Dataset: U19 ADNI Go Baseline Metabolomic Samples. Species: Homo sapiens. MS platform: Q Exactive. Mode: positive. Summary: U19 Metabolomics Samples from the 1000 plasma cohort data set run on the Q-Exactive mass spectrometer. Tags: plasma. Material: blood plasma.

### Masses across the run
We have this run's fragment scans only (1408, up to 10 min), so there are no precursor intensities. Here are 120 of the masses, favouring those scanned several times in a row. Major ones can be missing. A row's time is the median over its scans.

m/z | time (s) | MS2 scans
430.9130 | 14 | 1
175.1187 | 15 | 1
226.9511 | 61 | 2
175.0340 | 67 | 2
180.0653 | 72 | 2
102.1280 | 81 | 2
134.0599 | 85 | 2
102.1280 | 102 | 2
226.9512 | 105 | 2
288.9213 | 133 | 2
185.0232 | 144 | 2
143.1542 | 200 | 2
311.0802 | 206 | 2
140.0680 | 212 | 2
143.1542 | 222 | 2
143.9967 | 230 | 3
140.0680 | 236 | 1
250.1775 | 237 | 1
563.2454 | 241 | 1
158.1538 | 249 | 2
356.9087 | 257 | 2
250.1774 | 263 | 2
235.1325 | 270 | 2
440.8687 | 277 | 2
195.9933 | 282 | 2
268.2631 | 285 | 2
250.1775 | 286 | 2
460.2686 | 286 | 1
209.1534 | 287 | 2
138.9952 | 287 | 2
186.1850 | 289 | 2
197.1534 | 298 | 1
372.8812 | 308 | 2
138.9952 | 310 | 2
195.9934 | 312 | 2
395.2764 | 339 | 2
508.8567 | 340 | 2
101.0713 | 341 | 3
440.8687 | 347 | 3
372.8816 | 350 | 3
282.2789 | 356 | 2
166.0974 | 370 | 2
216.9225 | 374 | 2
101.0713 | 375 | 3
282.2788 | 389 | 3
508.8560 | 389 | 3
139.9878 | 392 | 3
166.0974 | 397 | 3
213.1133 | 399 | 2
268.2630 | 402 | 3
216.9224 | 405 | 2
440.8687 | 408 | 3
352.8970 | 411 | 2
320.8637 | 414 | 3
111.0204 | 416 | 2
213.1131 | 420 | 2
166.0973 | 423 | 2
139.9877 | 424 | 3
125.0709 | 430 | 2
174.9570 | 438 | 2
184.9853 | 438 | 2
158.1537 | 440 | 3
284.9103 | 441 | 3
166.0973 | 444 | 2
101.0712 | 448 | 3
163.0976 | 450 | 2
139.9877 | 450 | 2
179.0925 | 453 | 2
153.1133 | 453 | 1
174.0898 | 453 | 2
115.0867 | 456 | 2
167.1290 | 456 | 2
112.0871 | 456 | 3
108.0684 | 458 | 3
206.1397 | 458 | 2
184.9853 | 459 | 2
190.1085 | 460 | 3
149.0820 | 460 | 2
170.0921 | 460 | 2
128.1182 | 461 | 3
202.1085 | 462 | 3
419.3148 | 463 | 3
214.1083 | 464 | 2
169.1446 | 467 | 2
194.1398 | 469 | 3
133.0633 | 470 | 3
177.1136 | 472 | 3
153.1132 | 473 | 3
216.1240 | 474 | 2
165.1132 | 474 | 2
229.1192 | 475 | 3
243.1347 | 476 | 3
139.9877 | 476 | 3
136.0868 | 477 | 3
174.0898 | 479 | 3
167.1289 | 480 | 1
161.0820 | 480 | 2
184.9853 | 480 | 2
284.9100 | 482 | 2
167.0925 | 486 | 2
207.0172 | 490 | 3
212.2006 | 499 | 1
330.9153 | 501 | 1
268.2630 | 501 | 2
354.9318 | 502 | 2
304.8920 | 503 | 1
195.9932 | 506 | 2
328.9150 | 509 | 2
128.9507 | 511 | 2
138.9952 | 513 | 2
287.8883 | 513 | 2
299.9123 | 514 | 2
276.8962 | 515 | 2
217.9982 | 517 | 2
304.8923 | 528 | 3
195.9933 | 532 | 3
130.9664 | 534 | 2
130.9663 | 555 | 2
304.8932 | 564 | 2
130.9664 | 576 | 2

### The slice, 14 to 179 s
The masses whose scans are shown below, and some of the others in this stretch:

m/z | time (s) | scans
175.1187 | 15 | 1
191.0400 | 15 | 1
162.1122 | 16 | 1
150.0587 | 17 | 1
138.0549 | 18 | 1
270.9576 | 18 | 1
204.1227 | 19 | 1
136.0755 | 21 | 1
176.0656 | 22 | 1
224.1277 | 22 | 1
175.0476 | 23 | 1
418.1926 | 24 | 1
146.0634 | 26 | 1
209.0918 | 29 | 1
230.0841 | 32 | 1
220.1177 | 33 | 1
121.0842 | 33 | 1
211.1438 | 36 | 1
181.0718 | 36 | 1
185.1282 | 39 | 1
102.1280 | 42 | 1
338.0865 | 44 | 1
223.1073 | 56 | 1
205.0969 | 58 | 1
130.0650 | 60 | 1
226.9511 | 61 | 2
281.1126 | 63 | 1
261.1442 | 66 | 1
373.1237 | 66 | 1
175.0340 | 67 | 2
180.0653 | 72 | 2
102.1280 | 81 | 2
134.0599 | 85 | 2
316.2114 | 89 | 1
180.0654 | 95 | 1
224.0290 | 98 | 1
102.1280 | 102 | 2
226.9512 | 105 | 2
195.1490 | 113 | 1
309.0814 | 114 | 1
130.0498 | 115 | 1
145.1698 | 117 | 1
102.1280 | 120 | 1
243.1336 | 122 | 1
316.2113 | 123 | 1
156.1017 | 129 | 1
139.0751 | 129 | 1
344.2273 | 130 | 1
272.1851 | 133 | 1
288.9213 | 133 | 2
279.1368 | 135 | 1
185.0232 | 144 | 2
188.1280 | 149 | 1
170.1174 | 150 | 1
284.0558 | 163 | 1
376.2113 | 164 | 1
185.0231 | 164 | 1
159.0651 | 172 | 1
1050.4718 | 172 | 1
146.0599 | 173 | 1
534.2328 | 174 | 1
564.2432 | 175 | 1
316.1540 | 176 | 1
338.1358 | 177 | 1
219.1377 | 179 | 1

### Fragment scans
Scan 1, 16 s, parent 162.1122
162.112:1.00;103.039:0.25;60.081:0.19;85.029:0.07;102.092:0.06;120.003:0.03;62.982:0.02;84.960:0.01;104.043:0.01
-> Composition C7H16NO3+; not identified further.
Peaks: 162.112 precursor; 103.039 C4H7O3+ loss of C3H9N; 102.092 C5H12NO+ loss of C2H4O2; 85.029 C4H5O2+; 60.081 C3H10N+

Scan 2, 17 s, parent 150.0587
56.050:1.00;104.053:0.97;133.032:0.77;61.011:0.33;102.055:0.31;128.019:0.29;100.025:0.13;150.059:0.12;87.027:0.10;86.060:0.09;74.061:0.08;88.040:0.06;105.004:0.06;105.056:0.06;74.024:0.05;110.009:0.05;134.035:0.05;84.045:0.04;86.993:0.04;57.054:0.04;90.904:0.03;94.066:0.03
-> C5H11NO2S, seen as [M+H]+. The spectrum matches Methionine, CSCCC(N)C(=O)O (MSI level 2).
Peaks: 150.059 precursor; 133.032 C5H9O2S+ loss of NH3; 104.053 C4H10NS+ loss of CH2O2; 102.055 C4H8NO2+ loss of CH4S; 87.027 C4H7S+ loss of CH5NO2; 84.045 C4H6NO+; 74.061 C3H8NO+ loss of C2H4OS; 74.024 C2H4NO2+ loss of C3H8S; 61.011 C2H5S+ loss of C3H7NO2; 56.050 C3H6N+ loss of C2H6O2S

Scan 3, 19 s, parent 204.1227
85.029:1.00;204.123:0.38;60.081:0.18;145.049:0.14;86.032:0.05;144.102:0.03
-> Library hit: Acetylcarnitine; C9H18NO4; [M]+; CC(=O)OC(CC(=O)O)C[N+](C)(C)C.
Peaks: 204.123 precursor; 145.049 C6H9O4+ (piece *CC(CC(=O)O)OC(C)=O); 144.102 C7H14NO2+ loss of C2H4O2; 85.029 C4H5O2+ acylcarnitine marker; 60.081 C3H10N+ protonated trimethylamine

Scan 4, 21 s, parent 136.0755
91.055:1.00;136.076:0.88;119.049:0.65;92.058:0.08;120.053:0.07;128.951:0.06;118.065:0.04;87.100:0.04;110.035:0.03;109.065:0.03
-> Composition C8H10NO+; not identified further.
Peaks: 136.076 precursor; 119.049 C8H7O+ loss of NH3; 91.055 C7H7+ loss of CH3NO

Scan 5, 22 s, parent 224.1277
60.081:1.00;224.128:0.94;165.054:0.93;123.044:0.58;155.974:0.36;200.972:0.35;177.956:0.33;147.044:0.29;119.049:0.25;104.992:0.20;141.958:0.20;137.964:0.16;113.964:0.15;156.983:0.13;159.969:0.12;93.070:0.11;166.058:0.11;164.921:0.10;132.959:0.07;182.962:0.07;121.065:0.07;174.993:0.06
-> Composition C12H18NO3+; not identified further. Class: Carboxylic acids and derivatives.
Peaks: 224.128 precursor; 165.054 C9H9O3+ loss of C3H9N; 147.044 C9H7O2+; 123.044 C7H7O2+; 121.065 C8H9O+; 119.049 C8H7O+; 93.070 C7H9+; 60.081 C3H10N+

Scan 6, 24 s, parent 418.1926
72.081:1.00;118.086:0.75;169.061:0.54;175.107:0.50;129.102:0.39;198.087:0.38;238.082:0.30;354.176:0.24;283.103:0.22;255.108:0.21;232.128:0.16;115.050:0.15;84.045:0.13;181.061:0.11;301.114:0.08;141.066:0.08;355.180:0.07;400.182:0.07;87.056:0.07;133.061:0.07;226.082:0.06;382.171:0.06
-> Ion C16H28N5O8+, likely [M+H]+ of C16H27N5O8; structure open.
Candidates for C16H27N5O8 [M+H]+, with the chance of each: CC(C)C(NC(=O)CNC(=O)CNC(=O)CNC(=O)C(N)CCC(=O)O)C(=O)O (in silico) 0.21; something else 0.79
Peaks: 400.182 C16H26N5O7+ loss of H2O; 382.171 C16H24N5O6+ loss of 2 H2O; 354.176 C15H24N5O5+ loss of CH2O2 + H2O; 301.114 C11H17N4O6+; 283.103 C11H15N4O5+; 238.082 C10H12N3O4+; 232.128 C9H18N3O4+; 226.082 C9H12N3O4+; 198.087 C8H12N3O3+; 181.061 C8H9N2O3+; 175.107 C7H15N2O3+; 169.061 C7H9N2O3+; 141.066 C6H9N2O2+; 133.061 C4H9N2O3+; 129.102 C6H13N2O+; 118.086 C5H12NO2+; 115.050 C4H7N2O2+; 87.056 C3H7N2O+; 84.045 C4H6NO+; 72.081 C4H10N+

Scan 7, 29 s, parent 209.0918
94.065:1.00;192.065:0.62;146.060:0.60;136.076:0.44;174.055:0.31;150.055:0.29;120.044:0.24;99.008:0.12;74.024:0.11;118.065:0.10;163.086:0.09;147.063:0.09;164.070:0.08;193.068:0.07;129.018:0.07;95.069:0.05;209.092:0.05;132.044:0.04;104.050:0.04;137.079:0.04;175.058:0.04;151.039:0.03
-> Level 2: Kynurenine | C10H12N2O3 | [M+H]+ | c1(N)ccccc1C(=O)CC(N)C(=O)O.
Peaks: 209.092 precursor; 192.065 C10H10NO3+ loss of NH3; 174.055 C10H8NO2+ loss of H2O + NH3; 164.070 C9H10NO2+ loss of CH3NO; 163.086 C9H11N2O+ loss of CH2O2; 150.055 C8H8NO2+ loss of C2H5NO; 146.060 C9H8NO+ loss of CH5NO2; 136.076 C8H10NO+ (piece *CC(=O)c1ccccc1N); 132.044 C8H6NO+ loss of C2H7NO2; 120.044 C7H6NO+ (piece *C(=O)c1ccccc1N); 118.065 C8H8N+ loss of C2H5NO3; 104.050 C7H6N+; 99.008 C4H3O3+; 94.065 C6H8N+ (piece *c1ccccc1N); 74.024 C2H4NO2+

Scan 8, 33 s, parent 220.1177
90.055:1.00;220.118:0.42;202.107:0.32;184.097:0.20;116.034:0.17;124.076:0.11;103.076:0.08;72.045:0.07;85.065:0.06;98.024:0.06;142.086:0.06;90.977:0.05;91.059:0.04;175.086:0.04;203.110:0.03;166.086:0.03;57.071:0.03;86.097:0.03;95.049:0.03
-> [M+H]+ of pantothenic acid (C9H17NO5); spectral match. CC(C)(CO)C(O)C(=O)NCCC(=O)O.
Peaks: 220.118 precursor; 202.107 C9H16NO4+ loss of H2O; 184.097 C9H14NO3+ loss of 2 H2O; 166.086 C9H12NO2+ loss of 3 H2O; 142.086 C7H12NO2+ loss of C2H6O3; 124.076 C7H10NO+; 116.034 C4H6NO3+ (piece *C(=O)NCCC(=O)O); 103.076 C5H11O2+ (piece *C(O)C(C)(C)CO); 98.024 C4H4NO2+; 95.049 C6H7O+; 90.055 C3H8NO2+; 86.097 C5H12N+; 85.065 C5H9O+; 72.045 C3H6NO+; 57.071 C4H9+

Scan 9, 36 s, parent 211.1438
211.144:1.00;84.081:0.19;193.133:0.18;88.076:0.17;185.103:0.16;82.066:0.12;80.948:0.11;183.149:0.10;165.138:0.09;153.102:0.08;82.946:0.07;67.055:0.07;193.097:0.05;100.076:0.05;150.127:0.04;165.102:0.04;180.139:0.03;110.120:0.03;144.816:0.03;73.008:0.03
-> Composition C11H19N2O2+; not identified further.
Peaks: 211.144 precursor; 193.133 C11H17N2O+ loss of H2O; 183.149 C10H19N2O+ loss of CO; 165.138 C10H17N2+ loss of CH2O2; 165.102 C9H13N2O+ loss of C2H6O; 153.102 C8H13N2O+ loss of C3H6O; 150.127 C10H16N+ loss of CH3NO2; 100.076 C5H10NO+; 88.076 C4H10NO+; 84.081 C5H10N+; 82.066 C5H8N+; 67.055 C5H7+

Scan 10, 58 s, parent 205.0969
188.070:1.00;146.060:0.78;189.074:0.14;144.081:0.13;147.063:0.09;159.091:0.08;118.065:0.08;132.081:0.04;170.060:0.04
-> [M+H]+ of Tryptophan (C11H12N2O2); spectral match. NC(Cc1c[nH]c2ccccc12)C(=O)O Ambiguous: O=C(O)CNCc1c[nH]c2ccccc12 fits too.
Peaks: 188.070 C11H10NO2+ loss of NH3; 170.060 C11H8NO+ loss of H2O + NH3; 159.091 C10H11N2+ loss of CH2O2; 146.060 C9H8NO+ loss of C2H5NO; 144.081 C10H10N+ loss of CH3NO2; 132.081 C9H10N+ loss of C2H3NO2; 118.065 C8H8N+ loss of C3H5NO2

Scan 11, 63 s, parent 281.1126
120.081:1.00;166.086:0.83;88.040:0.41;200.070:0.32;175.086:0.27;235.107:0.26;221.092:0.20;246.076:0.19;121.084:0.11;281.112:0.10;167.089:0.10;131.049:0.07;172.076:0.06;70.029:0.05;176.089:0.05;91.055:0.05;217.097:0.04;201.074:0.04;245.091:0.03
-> Putatively Asp-Phe (C13H16N2O5, [M+H]+): N(=C(O)C(N)CC(=O)O)C(Cc1ccccc1)C(=O)O.
Peaks: 281.112 precursor; 246.076 C13H12NO4+ loss of H2O + NH3; 245.091 C13H13N2O3+ loss of 2 H2O; 235.107 C12H15N2O3+ loss of CH2O2; 221.092 C11H13N2O3+ (piece *C(N)C(O)=NC(Cc1ccccc1)C(=O)O); 217.097 C12H13N2O2+ loss of CH2O2 + H2O; 200.070 C12H10NO2+; 175.086 C10H11N2O+; 172.076 C11H10NO+; 166.086 C9H12NO2+; 131.049 C9H7O+; 120.081 C8H10N+ phenylalanine immonium; 91.055 C7H7+ benzyl/tropylium; 88.040 C3H6NO2+; 70.029 C3H4NO+

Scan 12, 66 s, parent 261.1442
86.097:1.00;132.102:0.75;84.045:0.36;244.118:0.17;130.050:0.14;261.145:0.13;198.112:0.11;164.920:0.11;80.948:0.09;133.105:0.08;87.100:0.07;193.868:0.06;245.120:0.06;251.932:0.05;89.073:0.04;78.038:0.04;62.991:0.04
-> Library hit: gamma-Glutamylleucine; C11H20N2O5; [M+H]+; N(C(=O)CCC(N)C(=O)O)C(CC(C)C)C(=O)O. A positional isomer or stereoisomer could give the same spectrum.
Peaks: 261.145 precursor; 244.118 C11H18NO5+ loss of NH3; 198.112 C10H16NO3+ loss of CH5NO2; 132.102 C6H14NO2+; 130.050 C5H8NO3+; 86.097 C5H12N+; 84.045 C4H6NO+

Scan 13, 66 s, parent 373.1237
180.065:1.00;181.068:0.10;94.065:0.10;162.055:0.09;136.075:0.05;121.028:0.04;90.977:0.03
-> Ion C15H21N2O9+, likely [M+NH4]+ of C15H17NO9; structure open. Class: Organooxygen compounds.
Candidates for C15H17NO9 [M+NH4]+, with the chance of each: CC(=O)Nc1ccc(C(=O)OC2OC(C(=O)O)C(O)C(O)C2O)cc1 (in silico) 0.20; something else 0.80
Peaks: 180.065 C9H10NO3+; 162.055 C9H8NO2+; 136.075 C8H10NO+; 121.028 C7H5O2+; 94.065 C6H8N+

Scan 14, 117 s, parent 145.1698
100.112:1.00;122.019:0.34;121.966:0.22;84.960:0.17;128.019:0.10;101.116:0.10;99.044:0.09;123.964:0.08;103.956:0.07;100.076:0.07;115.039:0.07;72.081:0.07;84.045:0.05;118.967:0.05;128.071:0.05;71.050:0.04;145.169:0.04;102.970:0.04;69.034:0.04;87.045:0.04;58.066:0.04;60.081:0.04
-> Ion C8H21N2+, likely [M+H]+ of C8H20N2; structure open.
Peaks: 145.169 precursor; 100.112 C6H14N+ loss of C2H7N; 72.081 C4H10N+ loss of C4H11N

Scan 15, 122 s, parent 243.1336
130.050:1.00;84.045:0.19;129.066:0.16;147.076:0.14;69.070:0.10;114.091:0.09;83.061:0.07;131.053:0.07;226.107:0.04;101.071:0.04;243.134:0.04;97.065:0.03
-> Ion C11H19N2O4+, likely [M+H]+ of C11H18N2O4; structure open.
Peaks: 243.134 precursor; 226.107 C11H16NO4+ loss of NH3; 147.076 C5H11N2O3+ loss of C6H8O; 130.050 C5H8NO3+; 129.066 C5H9N2O2+; 114.091 C6H12NO+; 101.071 C4H9N2O+; 84.045 C4H6NO+; 83.061 C4H7N2+; 69.070 C5H9+

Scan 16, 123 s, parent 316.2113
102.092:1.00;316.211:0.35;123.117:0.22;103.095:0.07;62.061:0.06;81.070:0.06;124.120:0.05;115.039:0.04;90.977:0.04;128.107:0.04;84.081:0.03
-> Ion C16H30NO5+, likely [M+H]+ of C16H29NO5; structure open.
Candidates for C16H29NO5 [M+H]+, with the chance of each: COC(=O)CCC(=O)OCCN1C(C)(C)CC(O)CC1(C)C 0.11; CC1(C)CC(OC(=O)CCCC(=O)O)CC(C)(C)N1CCO (in silico) 0.03; COC(=O)CCC(=O)OC1CC(C)(C)N(CCO)C(C)(C)C1 (in silico) 0.03; something else 0.83
Peaks: 316.211 precursor; 123.117 C9H15+; 115.039 C5H7O3+; 102.092 C5H12NO+; 81.070 C6H9+; 62.061 C2H8NO+

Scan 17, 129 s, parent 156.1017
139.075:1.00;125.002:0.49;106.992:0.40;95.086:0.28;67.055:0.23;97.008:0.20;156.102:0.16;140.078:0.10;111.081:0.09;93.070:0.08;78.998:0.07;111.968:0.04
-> Composition C8H14NO2+; not identified further.
Peaks: 156.102 precursor; 139.075 C8H11O2+ loss of NH3; 111.081 C7H11O+ loss of CH3NO; 95.086 C7H11+ loss of CH3NO2; 93.070 C7H9+ loss of CH5NO2; 67.055 C5H7+ loss of C3H7NO2

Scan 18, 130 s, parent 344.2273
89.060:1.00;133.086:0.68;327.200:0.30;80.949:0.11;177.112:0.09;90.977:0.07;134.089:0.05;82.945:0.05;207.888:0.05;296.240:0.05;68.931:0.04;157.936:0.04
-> [M+NH4]+ of C14H30O8: heptaethylene glycol, OCCOCCOCCOCCOCCOCCOCCO.
Candidates for C14H30O8 [M+NH4]+, with the chance of each: heptaethylene glycol, OCCOCCOCCOCCOCCOCCOCCO 0.94; something else 0.06
Peaks: 177.112 C8H17O4+ (piece *CCOCCOCCOCCO); 133.086 C6H13O3+ (piece *CCOCCOCCO); 89.060 C4H9O2+ (piece *CCOCCO)

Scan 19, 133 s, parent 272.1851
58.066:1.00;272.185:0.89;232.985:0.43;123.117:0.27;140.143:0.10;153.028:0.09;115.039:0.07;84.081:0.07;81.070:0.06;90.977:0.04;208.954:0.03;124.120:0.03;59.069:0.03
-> Ion C14H26NO4+, likely [M+H]+ of C14H25NO4; structure open.
Candidates for C14H25NO4 [M+H]+, with the chance of each: CC1(C)CC(OC(=O)CCCC(=O)O)CC(C)(C)N1 0.40; COC(=O)CCC(=O)OC1CC(C)(C)NC(C)(C)C1 0.32; CC(CC(=O)OC1CC(C)(C)NC(C)(C)C1)C(=O)O 0.08; something else 0.20
Peaks: 272.185 precursor; 140.143 C9H18N+; 123.117 C9H15+; 115.039 C5H7O3+; 84.081 C5H10N+; 81.070 C6H9+; 58.066 C3H8N+

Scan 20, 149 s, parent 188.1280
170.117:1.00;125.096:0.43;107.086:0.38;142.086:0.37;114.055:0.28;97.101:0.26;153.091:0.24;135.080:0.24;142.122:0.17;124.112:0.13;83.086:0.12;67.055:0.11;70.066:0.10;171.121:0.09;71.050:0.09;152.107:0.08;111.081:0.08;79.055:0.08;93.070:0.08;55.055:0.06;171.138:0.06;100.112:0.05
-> Composition C9H18NO3+; not identified further.
Peaks: 170.117 C9H16NO2+ loss of H2O; 153.091 C9H13O2+ loss of H2O + NH3; 152.107 C9H14NO+ loss of 2 H2O; 142.122 C8H16NO+ loss of CH2O2; 142.086 C7H12NO2+ loss of C2H6O; 135.080 C9H11O+ loss of 2 H2O + NH3; 125.096 C8H13O+ loss of CH5NO2; 124.112 C8H14N+ loss of CH2O2 + H2O; 114.055 C5H8NO2+ loss of C4H10O; 111.081 C7H11O+ loss of C2H7NO2; 107.086 C8H11+; 100.112 C6H14N+ loss of C3H4O3; 97.101 C7H13+ loss of C2H5NO3; 93.070 C7H9+; 83.086 C6H11+; 79.055 C6H7+; 71.050 C4H7O+; 70.066 C4H8N+; 67.055 C5H7+; 55.055 C4H7+

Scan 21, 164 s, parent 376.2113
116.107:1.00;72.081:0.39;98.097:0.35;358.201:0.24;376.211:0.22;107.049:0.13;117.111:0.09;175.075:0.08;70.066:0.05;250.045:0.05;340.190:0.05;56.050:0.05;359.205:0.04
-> Ion C21H30NO5+, likely [M+H]+ of C21H29NO5; structure open.
Peaks: 376.211 precursor; 358.201 C21H28NO4+ loss of H2O; 175.075 C11H11O2+; 116.107 C6H14NO+; 107.049 C7H7O+; 98.097 C6H12N+; 72.081 C4H10N+; 70.066 C4H8N+; 56.050 C3H6N+

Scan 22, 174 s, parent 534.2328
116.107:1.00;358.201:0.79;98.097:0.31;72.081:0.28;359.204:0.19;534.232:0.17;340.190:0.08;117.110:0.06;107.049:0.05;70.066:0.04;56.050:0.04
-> Ion C27H36NO10+, likely [M+H]+ of C27H35NO10; structure open.
Candidates for C27H35NO10 [M+H]+, with the chance of each: CCCNCC(O)COc1ccc(OC2OC(C(=O)O)C(O)C(O)C2O)cc1C(=O)CCc1ccccc1 0.40; CCCNCC(O)COc1ccccc1C(=O)CCc1ccc(OC2OC(C(=O)O)C(O)C(O)C2O)cc1 0.19; CCCNCC(COc1ccc(O)cc1C(=O)CCc1ccccc1)OC1OC(C(=O)O)C(O)C(O)C1O 0.17; CCCNCC(O)COc1ccccc1C(=O)CCc1ccccc1OC1OC(C(=O)O)C(O)C(O)C1O (in silico) 0.03; something else 0.21
Peaks: 534.232 precursor; 358.201 C21H28NO4+; 340.190 C21H26NO3+; 116.107 C6H14NO+; 107.049 C7H7O+; 98.097 C6H12N+; 72.081 C4H10N+; 70.066 C4H8N+; 56.050 C3H6N+

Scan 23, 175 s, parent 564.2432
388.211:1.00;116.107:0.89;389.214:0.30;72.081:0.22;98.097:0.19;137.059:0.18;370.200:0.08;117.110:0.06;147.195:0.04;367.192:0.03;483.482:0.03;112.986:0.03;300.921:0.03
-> Tentative composition C28H38NO11+.
Peaks: 388.211 C22H30NO5+; 370.200 C22H28NO4+; 137.059 C8H9O2+; 116.107 C6H14NO+; 98.097 C6H12N+; 72.081 C4H10N+

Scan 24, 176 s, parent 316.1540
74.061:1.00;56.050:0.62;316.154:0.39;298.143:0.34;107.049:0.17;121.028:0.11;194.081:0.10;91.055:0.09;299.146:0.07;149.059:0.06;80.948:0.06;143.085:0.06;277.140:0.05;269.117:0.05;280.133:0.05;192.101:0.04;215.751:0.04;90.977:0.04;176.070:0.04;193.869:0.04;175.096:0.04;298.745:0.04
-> Ion C18H22NO4+, likely [M+H]+ of C18H21NO4; structure open.
Candidates for C18H21NO4 [M+H]+, with the chance of each: NCC(O)COc1ccccc1C(=O)C(O)Cc1ccccc1 (in silico) 0.13; NCC(O)COc1ccccc1C(=O)CC(O)c1ccccc1 (in silico) 0.05; something else 0.82
Peaks: 316.154 precursor; 298.143 C18H20NO3+ loss of H2O; 280.133 C18H18NO2+ loss of 2 H2O; 269.117 C17H17O3+ loss of CH5NO; 194.081 C10H12NO3+; 192.101 C11H14NO2+; 149.059 C9H9O2+; 143.085 C11H11+; 121.028 C7H5O2+; 107.049 C7H7O+; 91.055 C7H7+; 74.061 C3H8NO+; 56.050 C3H6N+

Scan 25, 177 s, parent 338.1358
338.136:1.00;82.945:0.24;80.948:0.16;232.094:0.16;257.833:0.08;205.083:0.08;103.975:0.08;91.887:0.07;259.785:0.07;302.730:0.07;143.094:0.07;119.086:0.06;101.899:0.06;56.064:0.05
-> Appears at about the same time as scan 24, and together they fit one molecule, C18H21NO4, as [M+H]+ there and [M+Na]+ here. So this ion is probably C18H21NNaO4+.

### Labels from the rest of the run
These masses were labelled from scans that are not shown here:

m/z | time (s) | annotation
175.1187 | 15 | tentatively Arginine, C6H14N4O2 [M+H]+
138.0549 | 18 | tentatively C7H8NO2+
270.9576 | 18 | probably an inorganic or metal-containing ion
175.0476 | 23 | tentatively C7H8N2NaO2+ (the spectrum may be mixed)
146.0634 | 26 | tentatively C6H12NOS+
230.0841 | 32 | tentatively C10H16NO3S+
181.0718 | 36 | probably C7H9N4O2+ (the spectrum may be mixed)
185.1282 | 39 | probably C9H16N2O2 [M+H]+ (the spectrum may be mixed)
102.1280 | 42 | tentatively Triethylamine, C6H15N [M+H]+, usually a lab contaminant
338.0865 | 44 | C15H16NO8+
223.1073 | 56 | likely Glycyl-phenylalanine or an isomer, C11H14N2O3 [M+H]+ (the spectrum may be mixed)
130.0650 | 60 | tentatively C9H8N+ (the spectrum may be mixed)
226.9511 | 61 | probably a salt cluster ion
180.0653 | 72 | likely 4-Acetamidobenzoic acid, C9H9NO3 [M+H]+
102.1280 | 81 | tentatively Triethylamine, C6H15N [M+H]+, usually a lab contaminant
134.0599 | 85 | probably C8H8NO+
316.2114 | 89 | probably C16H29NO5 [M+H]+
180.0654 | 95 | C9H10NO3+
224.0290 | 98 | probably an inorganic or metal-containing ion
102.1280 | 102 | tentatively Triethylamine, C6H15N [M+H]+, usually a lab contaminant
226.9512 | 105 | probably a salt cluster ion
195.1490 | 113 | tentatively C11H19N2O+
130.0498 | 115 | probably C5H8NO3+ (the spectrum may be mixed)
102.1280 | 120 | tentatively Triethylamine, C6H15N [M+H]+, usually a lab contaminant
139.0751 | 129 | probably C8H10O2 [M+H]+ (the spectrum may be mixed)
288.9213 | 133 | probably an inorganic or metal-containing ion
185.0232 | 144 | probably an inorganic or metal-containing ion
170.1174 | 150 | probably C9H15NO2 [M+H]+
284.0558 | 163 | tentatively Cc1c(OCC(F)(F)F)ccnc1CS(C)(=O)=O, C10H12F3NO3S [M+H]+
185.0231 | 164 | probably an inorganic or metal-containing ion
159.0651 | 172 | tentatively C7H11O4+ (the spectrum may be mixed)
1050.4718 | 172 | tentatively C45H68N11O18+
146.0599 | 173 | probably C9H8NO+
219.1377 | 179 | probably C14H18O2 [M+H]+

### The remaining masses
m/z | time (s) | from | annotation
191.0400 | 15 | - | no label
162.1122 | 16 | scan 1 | C7H16NO3+
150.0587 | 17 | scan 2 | putatively Methionine, C5H11NO2S [M+H]+
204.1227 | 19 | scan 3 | putatively Acetylcarnitine, C9H18NO4 [M]+
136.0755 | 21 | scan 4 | C8H10NO+
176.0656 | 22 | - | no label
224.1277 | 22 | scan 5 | C12H18NO3+
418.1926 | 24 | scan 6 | probably C16H27N5O8 [M+H]+
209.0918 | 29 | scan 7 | putatively Kynurenine, C10H12N2O3 [M+H]+
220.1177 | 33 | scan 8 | putatively pantothenic acid, C9H17NO5 [M+H]+
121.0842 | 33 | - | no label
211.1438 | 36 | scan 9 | C11H19N2O2+
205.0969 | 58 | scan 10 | putatively Tryptophan or an isomer, C11H12N2O2 [M+H]+
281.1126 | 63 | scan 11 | putatively Asp-Phe, C13H16N2O5 [M+H]+
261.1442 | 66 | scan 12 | putatively gamma-Glutamylleucine or an isomer, C11H20N2O5 [M+H]+
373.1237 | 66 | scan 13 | probably C15H17NO9 [M+NH4]+
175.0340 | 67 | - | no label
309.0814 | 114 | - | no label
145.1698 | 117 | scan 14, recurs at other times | probably C8H20N2 [M+H]+ (perhaps background, or a peak's tail)
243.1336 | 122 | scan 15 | probably C11H18N2O4 [M+H]+
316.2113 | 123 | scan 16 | probably C16H29NO5 [M+H]+
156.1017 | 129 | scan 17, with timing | probably [M+NH4]+ of the molecule that gives 139.0751 (C8H10O2)
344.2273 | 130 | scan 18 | heptaethylene glycol, C14H30O8 [M+NH4]+, usually a lab contaminant
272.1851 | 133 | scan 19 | probably C14H25NO4 [M+H]+
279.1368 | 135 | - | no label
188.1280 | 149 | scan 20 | C9H18NO3+
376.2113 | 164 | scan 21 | probably C21H29NO5 [M+H]+
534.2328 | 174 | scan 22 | probably C27H35NO10 [M+H]+
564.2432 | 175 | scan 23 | tentatively C28H38NO11+
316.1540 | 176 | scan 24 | probably C18H21NO4 [M+H]+
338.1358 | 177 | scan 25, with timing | probably [M+Na]+ of the molecule that gives 316.1540 (C18H21NO4)

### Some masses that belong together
- At 129 s, 2 masses probably come from one molecule, C8H10O2: 139.0751 [M+H]+ and 156.1017 [M+NH4]+.
- At 176 s, 2 masses probably come from one molecule, C18H21NO4: 316.1540 [M+H]+ and 338.1358 [M+Na]+.